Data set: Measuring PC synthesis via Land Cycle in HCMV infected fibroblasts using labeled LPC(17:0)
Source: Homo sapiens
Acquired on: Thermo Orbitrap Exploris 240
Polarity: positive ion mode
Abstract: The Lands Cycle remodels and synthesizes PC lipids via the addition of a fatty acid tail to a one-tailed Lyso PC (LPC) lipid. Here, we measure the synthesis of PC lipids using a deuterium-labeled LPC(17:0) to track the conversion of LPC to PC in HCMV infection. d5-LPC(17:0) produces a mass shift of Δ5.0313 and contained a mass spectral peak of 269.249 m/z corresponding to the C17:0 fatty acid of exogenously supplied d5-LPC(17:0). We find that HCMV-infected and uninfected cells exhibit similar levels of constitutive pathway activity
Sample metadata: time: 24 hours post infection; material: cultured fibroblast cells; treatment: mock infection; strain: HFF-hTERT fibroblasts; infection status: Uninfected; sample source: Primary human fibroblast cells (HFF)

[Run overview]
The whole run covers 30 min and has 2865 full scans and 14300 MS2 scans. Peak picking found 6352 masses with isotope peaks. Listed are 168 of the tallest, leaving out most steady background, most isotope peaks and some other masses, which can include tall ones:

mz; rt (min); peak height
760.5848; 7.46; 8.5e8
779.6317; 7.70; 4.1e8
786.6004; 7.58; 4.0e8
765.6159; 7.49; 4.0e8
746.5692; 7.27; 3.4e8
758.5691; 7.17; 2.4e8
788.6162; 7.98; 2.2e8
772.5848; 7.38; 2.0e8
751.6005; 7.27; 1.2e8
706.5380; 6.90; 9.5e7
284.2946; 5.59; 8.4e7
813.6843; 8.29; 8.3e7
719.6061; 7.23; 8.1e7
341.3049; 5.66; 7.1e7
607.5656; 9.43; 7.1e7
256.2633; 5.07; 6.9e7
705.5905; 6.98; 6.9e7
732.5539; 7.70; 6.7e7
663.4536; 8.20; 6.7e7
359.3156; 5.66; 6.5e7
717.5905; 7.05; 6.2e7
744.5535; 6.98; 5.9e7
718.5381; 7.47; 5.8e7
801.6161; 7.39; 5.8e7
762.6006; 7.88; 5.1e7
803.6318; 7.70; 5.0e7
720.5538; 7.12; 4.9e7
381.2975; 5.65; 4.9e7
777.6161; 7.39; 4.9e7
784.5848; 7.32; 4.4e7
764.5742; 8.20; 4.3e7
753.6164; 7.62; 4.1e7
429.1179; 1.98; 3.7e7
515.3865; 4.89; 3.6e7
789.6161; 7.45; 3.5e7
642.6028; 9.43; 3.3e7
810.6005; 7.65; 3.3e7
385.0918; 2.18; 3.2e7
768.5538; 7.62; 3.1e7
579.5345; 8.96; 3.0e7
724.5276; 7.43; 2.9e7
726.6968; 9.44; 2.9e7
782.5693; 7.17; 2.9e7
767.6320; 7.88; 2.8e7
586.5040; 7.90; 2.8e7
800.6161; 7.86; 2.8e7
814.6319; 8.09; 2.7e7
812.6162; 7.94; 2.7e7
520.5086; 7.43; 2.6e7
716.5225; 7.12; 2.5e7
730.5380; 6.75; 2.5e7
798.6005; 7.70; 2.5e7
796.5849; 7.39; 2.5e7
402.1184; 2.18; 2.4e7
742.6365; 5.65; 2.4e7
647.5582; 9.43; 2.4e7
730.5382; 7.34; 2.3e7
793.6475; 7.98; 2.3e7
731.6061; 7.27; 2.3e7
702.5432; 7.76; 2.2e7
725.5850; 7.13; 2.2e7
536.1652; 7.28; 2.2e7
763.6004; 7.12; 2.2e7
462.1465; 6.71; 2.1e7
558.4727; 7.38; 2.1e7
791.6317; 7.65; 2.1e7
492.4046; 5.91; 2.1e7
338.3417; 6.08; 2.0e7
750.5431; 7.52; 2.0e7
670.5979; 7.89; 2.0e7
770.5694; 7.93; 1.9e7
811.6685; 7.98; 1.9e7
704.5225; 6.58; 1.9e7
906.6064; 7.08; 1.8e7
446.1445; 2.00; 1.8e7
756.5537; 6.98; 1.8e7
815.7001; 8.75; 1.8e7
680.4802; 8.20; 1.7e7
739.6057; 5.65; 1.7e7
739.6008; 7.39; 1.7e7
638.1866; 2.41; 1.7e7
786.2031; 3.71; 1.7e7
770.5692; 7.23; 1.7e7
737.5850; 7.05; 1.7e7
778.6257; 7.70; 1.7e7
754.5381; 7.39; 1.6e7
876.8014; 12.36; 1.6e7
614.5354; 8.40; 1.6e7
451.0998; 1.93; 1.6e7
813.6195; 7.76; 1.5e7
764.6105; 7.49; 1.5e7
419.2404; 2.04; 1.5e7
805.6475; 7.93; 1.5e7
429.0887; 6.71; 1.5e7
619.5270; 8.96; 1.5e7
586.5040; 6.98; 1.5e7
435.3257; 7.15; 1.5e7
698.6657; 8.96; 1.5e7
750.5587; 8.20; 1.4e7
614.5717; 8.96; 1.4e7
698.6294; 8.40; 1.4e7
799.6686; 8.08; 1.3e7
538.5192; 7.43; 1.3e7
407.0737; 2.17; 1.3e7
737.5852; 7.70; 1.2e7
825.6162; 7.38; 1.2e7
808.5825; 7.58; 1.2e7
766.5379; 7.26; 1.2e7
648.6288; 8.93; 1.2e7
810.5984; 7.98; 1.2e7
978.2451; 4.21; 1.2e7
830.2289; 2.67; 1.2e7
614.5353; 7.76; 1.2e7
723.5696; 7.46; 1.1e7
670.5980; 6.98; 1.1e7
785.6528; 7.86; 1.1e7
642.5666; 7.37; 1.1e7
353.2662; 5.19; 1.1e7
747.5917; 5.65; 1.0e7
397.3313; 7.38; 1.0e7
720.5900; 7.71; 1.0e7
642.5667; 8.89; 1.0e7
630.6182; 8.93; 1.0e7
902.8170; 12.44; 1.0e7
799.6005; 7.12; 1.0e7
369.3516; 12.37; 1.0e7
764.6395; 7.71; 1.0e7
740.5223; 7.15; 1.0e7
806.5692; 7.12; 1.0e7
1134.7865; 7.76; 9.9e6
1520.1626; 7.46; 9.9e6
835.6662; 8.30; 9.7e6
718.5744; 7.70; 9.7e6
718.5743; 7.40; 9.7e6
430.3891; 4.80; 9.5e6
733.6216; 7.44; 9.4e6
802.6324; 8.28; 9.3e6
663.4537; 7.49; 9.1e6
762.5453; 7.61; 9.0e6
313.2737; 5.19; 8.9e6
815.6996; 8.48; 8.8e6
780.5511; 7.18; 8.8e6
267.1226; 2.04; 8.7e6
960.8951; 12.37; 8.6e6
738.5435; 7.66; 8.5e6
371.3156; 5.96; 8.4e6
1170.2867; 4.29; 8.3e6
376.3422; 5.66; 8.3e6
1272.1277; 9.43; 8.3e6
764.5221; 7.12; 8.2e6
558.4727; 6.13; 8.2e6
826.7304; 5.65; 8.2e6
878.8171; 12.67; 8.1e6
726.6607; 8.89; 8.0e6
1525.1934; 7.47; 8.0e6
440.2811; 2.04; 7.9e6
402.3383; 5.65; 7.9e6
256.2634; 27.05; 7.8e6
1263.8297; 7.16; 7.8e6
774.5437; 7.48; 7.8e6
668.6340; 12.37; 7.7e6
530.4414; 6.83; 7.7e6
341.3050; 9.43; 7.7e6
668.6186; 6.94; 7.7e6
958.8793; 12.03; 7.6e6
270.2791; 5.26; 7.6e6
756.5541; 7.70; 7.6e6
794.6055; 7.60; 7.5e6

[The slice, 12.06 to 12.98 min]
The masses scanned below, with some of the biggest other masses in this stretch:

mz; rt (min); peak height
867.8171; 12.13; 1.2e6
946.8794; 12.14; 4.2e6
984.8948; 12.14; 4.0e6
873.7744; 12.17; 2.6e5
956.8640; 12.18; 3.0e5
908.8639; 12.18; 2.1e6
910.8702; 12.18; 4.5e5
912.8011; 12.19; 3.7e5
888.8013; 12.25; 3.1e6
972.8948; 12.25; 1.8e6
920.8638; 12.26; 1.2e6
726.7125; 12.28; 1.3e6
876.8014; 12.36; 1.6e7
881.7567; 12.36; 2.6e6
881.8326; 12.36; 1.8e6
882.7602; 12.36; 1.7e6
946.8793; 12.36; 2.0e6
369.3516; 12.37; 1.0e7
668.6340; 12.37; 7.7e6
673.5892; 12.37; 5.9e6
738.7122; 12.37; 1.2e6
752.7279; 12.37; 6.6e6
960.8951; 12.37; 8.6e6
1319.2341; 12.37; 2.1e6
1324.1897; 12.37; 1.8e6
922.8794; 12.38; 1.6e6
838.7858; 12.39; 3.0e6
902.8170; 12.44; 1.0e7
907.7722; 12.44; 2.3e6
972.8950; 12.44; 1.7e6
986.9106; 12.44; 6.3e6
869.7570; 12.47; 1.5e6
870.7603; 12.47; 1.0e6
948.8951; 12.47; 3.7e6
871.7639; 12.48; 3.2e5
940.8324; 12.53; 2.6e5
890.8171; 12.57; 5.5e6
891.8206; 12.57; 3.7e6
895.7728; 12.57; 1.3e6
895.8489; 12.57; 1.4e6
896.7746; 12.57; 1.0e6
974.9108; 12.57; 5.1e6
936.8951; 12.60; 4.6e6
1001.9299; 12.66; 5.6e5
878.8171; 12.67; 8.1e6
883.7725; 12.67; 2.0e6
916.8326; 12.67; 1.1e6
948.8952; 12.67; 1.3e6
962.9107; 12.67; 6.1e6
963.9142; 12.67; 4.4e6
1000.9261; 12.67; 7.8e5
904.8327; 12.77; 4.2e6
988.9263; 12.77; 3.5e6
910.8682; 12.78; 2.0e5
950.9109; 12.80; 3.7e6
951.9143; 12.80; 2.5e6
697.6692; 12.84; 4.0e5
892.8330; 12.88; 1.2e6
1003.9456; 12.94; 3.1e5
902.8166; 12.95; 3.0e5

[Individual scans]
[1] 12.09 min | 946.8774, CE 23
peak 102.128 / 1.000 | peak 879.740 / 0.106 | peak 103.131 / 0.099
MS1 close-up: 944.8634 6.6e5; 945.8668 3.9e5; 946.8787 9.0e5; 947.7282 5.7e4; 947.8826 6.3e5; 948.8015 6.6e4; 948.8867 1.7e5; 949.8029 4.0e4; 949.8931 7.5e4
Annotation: Ion formula probably C60H116NO6+. A better scan would help confirm this. Confidence 0.83.

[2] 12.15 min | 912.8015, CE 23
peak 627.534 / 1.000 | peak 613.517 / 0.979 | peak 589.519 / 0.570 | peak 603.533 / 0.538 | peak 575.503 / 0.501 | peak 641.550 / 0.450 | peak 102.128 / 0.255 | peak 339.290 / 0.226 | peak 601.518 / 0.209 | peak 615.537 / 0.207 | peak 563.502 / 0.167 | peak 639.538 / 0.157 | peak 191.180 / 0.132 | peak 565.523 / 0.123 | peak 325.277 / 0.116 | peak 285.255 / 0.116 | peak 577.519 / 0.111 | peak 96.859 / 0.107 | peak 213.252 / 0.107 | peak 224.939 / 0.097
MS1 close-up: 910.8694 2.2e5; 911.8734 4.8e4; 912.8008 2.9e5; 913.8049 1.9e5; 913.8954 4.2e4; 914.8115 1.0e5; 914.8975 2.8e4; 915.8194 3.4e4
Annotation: Composition C58H106NO6+; not identified further. Confidence 0.97. Class: Glycerolipids.
Peak formulas, by exact mass:
  191.180 = C14H23+
  325.277 = C23H35N+•
  339.290 = C21H39O3+
  563.502 = C36H67O4+
  575.503 = C37H67O4+
  577.519 = C37H69O4+
  589.519 = C38H69O4+
  601.518 = C39H69O4+
  603.533 = C39H71O4+
  613.517 = C40H69O4+
  627.534 = C41H71O4+
  641.550 = C42H73O4+

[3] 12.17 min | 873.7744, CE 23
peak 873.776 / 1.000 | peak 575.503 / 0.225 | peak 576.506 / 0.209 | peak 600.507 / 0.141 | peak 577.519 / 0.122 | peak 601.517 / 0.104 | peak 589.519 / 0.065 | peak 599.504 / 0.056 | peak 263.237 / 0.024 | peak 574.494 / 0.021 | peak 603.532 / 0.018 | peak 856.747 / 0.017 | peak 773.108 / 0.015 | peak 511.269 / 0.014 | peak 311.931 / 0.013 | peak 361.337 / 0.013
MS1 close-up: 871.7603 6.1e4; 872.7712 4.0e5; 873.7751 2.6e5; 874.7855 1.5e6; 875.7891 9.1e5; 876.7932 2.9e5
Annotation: Ion formula probably C55H102NO6+.

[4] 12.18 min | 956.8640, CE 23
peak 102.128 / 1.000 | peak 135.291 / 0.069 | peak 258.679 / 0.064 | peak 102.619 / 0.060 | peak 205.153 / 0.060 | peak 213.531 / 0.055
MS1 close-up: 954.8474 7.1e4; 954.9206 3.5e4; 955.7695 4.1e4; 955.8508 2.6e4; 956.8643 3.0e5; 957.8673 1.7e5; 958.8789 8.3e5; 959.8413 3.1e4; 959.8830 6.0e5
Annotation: Composition C61H114NO6+; not identified further. Confidence 0.92. Class: Glycerolipids. A better scan would help confirm this.

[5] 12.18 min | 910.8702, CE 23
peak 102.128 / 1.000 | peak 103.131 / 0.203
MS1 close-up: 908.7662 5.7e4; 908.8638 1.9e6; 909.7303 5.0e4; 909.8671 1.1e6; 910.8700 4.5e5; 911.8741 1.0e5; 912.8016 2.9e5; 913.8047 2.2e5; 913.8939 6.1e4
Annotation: Composition C57H114NO6+; not identified further. The selected precursor is its M+2 isotope peak. Confidence 0.93.

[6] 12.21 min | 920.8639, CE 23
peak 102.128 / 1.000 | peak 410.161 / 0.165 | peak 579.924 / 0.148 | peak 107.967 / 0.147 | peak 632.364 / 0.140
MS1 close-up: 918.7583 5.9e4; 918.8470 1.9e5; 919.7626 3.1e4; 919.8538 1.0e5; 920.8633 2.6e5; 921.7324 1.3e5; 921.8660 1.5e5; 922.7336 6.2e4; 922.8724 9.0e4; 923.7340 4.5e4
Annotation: Composition C58H114NO6+; not identified further. Confidence 0.97. Class: Glycerolipids.

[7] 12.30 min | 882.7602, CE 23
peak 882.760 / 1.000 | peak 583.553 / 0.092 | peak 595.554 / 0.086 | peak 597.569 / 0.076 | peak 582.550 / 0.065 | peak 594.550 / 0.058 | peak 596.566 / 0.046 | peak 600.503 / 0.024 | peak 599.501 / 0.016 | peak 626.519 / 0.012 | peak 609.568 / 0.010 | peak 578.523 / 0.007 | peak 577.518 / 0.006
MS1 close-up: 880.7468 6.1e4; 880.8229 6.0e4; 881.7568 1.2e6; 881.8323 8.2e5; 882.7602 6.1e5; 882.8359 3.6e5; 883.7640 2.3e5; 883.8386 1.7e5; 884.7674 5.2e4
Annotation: Composition C55H102NaO6+; not identified further. The selected precursor is its M+1 isotope peak.

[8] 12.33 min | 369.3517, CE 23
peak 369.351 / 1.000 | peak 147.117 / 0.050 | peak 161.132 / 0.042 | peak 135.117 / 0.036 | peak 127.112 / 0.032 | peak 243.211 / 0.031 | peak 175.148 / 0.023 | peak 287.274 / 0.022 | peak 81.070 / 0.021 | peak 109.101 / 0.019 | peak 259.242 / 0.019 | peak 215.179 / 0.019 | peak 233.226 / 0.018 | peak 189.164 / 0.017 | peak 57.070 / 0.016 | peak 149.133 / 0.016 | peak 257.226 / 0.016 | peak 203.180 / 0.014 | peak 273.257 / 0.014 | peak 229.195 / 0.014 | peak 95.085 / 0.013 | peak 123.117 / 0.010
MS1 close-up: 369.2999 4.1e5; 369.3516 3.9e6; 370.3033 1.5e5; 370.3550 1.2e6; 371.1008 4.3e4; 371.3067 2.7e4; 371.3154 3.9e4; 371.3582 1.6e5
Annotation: Composition C27H45+; not identified further. May be an in-source fragment. Confidence 1.00.
Peak formulas, by exact mass:
  57.070 = C4H9+
  81.070 = C6H9+
  95.085 = C7H11+
  109.101 = C8H13+
  123.117 = C9H15+
  135.117 = C10H15+
  147.117 = C11H15+
  149.133 = C11H17+
  161.132 = C12H17+
  175.148 = C13H19+
  189.164 = C14H21+
  203.180 = C15H23+
  215.179 = C16H23+
  229.195 = C17H25+
  233.226 = C17H29+
  243.211 = C18H27+
  257.226 = C19H29+
  259.242 = C19H31+
  273.257 = C20H33+ loss of C7H12
  287.274 = C21H35+ loss of C6H10
  369.351 = C27H45+ precursor

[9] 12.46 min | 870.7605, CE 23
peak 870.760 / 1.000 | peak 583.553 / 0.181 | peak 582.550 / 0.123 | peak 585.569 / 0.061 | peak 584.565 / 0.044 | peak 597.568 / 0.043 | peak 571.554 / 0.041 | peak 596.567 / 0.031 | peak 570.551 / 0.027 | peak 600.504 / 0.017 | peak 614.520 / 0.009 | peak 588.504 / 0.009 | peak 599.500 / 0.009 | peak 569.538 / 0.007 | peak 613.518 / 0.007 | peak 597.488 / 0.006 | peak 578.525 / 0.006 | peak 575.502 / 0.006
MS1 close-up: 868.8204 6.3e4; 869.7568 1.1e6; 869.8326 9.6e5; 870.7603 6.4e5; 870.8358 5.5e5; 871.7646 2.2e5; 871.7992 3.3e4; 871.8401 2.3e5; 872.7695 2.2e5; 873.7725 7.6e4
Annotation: Composition C54H102NaO6+; not identified further. The selected precursor is its M+1 isotope peak.

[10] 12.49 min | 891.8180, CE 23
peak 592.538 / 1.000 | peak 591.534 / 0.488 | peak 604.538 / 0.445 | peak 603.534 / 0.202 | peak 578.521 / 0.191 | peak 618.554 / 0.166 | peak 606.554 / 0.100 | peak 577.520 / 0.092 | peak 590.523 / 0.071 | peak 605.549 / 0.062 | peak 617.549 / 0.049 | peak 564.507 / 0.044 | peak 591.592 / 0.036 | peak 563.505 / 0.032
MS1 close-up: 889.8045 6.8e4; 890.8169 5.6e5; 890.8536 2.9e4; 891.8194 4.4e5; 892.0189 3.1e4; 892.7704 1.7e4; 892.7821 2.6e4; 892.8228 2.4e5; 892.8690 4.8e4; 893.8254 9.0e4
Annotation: Composition C56H108NO6+; not identified further. The selected precursor is its M+1 isotope peak.

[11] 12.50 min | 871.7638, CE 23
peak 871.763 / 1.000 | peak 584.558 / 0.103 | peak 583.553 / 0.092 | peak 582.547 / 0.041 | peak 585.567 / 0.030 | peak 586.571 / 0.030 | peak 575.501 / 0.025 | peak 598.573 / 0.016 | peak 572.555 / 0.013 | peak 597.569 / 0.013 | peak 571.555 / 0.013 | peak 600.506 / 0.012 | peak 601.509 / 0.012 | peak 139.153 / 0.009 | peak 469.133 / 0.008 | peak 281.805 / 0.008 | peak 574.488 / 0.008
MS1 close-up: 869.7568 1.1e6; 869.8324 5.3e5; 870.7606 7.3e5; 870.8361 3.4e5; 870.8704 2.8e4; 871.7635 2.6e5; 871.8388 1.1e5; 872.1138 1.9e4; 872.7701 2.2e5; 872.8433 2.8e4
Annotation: Ion formula probably C54H102NaO6+. The selected precursor is its M+2 isotope peak.

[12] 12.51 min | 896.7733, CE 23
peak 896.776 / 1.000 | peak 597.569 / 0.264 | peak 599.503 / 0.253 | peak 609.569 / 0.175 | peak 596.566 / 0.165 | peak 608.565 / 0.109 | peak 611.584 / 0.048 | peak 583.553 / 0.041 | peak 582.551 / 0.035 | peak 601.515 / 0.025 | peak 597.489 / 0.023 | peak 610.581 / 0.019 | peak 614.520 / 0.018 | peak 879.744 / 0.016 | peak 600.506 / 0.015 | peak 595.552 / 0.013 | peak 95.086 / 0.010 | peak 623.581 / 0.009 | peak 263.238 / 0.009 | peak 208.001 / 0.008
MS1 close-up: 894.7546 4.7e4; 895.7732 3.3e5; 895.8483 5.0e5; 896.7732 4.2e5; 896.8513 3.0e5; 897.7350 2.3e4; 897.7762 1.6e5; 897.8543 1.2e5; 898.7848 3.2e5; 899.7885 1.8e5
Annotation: Precursor ion composition C57H102NO6+; no structure assigned.
Peak formulas, by exact mass:
  599.503 = C39H67O4+
  879.744 = C57H99O6+ loss of NH3
  896.776 = C57H102NO6+ precursor

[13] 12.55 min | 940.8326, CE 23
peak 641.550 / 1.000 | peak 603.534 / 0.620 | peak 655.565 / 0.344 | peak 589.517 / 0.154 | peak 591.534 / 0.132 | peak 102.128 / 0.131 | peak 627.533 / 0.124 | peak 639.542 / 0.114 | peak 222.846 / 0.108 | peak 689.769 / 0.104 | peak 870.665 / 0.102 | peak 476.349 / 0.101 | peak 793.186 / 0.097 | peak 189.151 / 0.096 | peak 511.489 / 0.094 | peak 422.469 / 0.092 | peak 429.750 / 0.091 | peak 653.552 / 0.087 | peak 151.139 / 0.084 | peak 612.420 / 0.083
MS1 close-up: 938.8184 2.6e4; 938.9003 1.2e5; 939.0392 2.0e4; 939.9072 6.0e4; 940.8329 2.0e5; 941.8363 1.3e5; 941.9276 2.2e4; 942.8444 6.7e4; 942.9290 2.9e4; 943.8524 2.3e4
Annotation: Composition C60H110NO6+; not identified further. Confidence 0.99. Class: Glycerolipids.
Peak formulas, by exact mass:
  476.349 = C29H48O5+•
  589.517 = C38H69O4+
  591.534 = C38H71O4+
  603.534 = C39H71O4+
  627.533 = C41H71O4+
  641.550 = C42H73O4+
  653.552 = C43H73O4+
  655.565 = C43H75O4+

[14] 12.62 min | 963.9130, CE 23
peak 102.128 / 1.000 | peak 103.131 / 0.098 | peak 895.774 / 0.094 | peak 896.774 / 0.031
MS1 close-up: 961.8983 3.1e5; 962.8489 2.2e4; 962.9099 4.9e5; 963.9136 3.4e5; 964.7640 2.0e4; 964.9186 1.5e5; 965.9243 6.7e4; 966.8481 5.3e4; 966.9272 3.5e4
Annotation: Ion formula probably C61H120NO6+. Confidence 0.81. Class: Glycerolipids. The selected precursor is its M+1 isotope peak.

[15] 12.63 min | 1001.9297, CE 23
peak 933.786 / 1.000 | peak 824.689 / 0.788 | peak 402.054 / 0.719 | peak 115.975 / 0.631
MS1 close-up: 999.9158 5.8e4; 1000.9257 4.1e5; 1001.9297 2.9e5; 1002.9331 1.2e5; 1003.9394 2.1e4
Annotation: Ion formula probably C64H122NO6+. The selected precursor is its M+1 isotope peak.

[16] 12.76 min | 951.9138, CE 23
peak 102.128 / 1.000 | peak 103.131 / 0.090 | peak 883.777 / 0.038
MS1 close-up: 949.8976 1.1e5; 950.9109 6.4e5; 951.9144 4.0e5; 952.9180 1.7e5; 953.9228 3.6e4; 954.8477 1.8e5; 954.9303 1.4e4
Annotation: Ion formula probably C60H120NO6+. The selected precursor is its M+1 isotope peak. Confidence 0.87.

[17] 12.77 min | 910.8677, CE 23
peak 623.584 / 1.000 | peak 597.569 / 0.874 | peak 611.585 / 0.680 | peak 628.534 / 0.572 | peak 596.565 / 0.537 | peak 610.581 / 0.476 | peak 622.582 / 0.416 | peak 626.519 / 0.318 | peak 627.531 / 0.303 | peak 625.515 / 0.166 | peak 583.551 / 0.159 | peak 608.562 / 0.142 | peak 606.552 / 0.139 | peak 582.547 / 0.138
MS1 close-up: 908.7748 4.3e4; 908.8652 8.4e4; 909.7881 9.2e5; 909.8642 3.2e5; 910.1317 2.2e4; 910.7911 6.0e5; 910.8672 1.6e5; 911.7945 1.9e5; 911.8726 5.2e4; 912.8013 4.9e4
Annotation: Ion formula probably C57H114NO6+. The selected precursor is its M+2 isotope peak. The spectrum may be mixed.

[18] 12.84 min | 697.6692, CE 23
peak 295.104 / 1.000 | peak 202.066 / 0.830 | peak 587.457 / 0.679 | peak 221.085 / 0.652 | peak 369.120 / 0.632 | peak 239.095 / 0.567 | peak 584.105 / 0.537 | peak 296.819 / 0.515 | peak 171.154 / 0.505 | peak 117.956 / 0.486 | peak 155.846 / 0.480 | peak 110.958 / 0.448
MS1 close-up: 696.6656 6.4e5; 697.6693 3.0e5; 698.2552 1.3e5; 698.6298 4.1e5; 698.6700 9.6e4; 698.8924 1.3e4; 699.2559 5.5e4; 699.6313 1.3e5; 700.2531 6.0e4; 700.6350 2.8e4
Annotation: Ion formula probably C47H86NO2+. The selected precursor is its M+1 isotope peak.

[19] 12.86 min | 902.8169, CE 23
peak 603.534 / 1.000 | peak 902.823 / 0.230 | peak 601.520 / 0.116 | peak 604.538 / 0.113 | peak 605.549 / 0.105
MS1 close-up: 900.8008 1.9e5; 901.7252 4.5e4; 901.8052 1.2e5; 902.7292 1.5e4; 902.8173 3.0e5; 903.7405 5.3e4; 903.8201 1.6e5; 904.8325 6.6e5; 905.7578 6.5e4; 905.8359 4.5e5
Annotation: [M+NH4]+ of TG 54:3, C57H104O6 (rule-based lipid annotation).
Peak formulas, by exact mass:
  601.520 = C39H69O4+
  603.534 = C39H71O4+
  605.549 = C39H73O4+
  902.823 = C57H108NO6+ precursor

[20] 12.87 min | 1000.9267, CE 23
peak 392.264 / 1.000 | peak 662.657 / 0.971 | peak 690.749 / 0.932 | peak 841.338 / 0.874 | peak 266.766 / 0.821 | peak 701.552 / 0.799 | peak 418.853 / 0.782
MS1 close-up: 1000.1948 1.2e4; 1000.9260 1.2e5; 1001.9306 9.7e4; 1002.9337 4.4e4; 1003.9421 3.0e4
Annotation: Ion formula probably C64H122NO6+. Much of the strong signal is not assigned to this ion.

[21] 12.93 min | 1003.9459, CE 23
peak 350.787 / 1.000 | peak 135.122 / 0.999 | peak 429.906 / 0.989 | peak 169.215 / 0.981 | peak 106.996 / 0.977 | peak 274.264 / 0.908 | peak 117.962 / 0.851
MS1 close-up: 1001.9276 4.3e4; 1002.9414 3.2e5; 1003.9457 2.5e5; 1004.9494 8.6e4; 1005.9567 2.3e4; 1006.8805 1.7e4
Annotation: Ion formula probably C64H124NO6+. The selected precursor is its M+1 isotope peak.

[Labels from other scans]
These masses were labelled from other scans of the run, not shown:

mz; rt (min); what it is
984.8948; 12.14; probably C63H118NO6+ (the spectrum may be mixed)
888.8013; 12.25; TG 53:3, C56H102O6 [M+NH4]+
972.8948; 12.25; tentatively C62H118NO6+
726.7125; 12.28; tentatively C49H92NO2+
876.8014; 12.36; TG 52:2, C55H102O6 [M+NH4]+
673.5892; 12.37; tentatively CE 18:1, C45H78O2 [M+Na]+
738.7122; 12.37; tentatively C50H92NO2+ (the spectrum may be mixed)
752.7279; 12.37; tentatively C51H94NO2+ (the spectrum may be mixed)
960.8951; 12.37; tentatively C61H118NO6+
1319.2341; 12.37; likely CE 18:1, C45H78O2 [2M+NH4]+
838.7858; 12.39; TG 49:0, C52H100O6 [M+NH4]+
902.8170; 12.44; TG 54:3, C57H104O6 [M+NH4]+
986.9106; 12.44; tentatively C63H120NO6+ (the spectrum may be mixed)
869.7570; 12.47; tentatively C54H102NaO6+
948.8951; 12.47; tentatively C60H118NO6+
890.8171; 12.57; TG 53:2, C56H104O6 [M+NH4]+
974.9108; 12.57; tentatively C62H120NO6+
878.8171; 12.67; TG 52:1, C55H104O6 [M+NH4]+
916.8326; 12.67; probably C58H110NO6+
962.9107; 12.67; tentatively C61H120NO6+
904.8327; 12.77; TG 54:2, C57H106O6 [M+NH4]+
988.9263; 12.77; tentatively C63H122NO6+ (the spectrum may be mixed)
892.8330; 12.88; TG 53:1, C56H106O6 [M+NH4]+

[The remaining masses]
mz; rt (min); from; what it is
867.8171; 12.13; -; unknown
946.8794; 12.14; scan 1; tentatively C60H116NO6+
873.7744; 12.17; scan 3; perhaps an isotope peak of C55H102NO6+
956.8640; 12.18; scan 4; probably C61H114NO6+
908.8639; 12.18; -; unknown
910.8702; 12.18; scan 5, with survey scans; probably an isotope peak of 908.8639
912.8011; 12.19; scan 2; C58H106NO6+
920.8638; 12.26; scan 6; C58H114NO6+
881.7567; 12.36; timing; probably [M+Na]+ of the molecule that gives 876.8014 (TG 52:2)
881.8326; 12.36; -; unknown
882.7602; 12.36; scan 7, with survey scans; probably an isotope peak of 881.7567
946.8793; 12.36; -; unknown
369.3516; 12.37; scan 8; C27H45+
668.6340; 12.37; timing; probably [M+NH4]+ of the molecule that gives 673.5892 (tentatively CE 18:1)
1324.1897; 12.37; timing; probably [2M+Na]+ of the molecule that gives 1319.2341 (likely CE 18:1)
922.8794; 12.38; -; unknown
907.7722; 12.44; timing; probably [M+Na]+ of the molecule that gives 902.8170 (TG 54:3)
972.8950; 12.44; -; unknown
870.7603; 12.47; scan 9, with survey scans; probably an isotope peak of 869.7570
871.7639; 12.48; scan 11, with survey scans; probably an isotope peak of 869.7570
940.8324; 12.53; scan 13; C60H110NO6+
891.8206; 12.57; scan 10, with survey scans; probably an isotope peak of 890.8171
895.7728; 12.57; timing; probably [M+Na]+ of the molecule that gives 890.8171 (TG 53:2)
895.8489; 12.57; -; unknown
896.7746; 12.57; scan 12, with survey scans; probably an isotope peak of 895.7728, and not the ion that its scan alone suggests
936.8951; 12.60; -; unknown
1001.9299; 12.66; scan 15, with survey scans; probably an isotope peak of 1000.9261
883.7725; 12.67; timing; probably [M+Na]+ of the molecule that gives 878.8171 (TG 52:1)
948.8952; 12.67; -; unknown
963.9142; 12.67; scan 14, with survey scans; probably an isotope peak of 962.9107
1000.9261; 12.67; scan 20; tentatively C64H122NO6+ (the spectrum may be mixed)
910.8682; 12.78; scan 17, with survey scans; probably an isotope peak of 909.8654
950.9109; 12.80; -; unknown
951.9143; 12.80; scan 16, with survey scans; probably an isotope peak of 950.9109
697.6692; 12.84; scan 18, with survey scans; probably an isotope peak of 696.6657
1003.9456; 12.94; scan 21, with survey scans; probably an isotope peak of 1002.9420
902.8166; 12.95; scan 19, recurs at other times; TG 54:3, C57H104O6 [M+NH4]+ (perhaps background, or a peak's tail)

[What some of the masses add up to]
- At 12.36 min, 2 masses probably come from one molecule, TG 52:2 (C55H102O6): 876.8014 [M+NH4]+ and 881.7567 [M+Na]+.
- At 12.37 min, 2 masses probably come from one molecule, likely CE 18:1 (C45H78O2): 1319.2341 [2M+NH4]+ and 1324.1897 [2M+Na]+.
- At 12.37 min, 2 masses probably come from one molecule, tentatively CE 18:1 (C45H78O2): 673.5892 [M+Na]+ and 668.6340 [M+NH4]+.
- At 12.44 min, 2 masses probably come from one molecule, TG 54:3 (C57H104O6): 902.8170 [M+NH4]+ and 907.7722 [M+Na]+.
- At 12.57 min, 2 masses probably come from one molecule, TG 53:2 (C56H104O6): 890.8171 [M+NH4]+ and 895.7728 [M+Na]+.
- At 12.67 min, 2 masses probably come from one molecule, TG 52:1 (C55H104O6): 878.8171 [M+NH4]+ and 883.7725 [M+Na]+.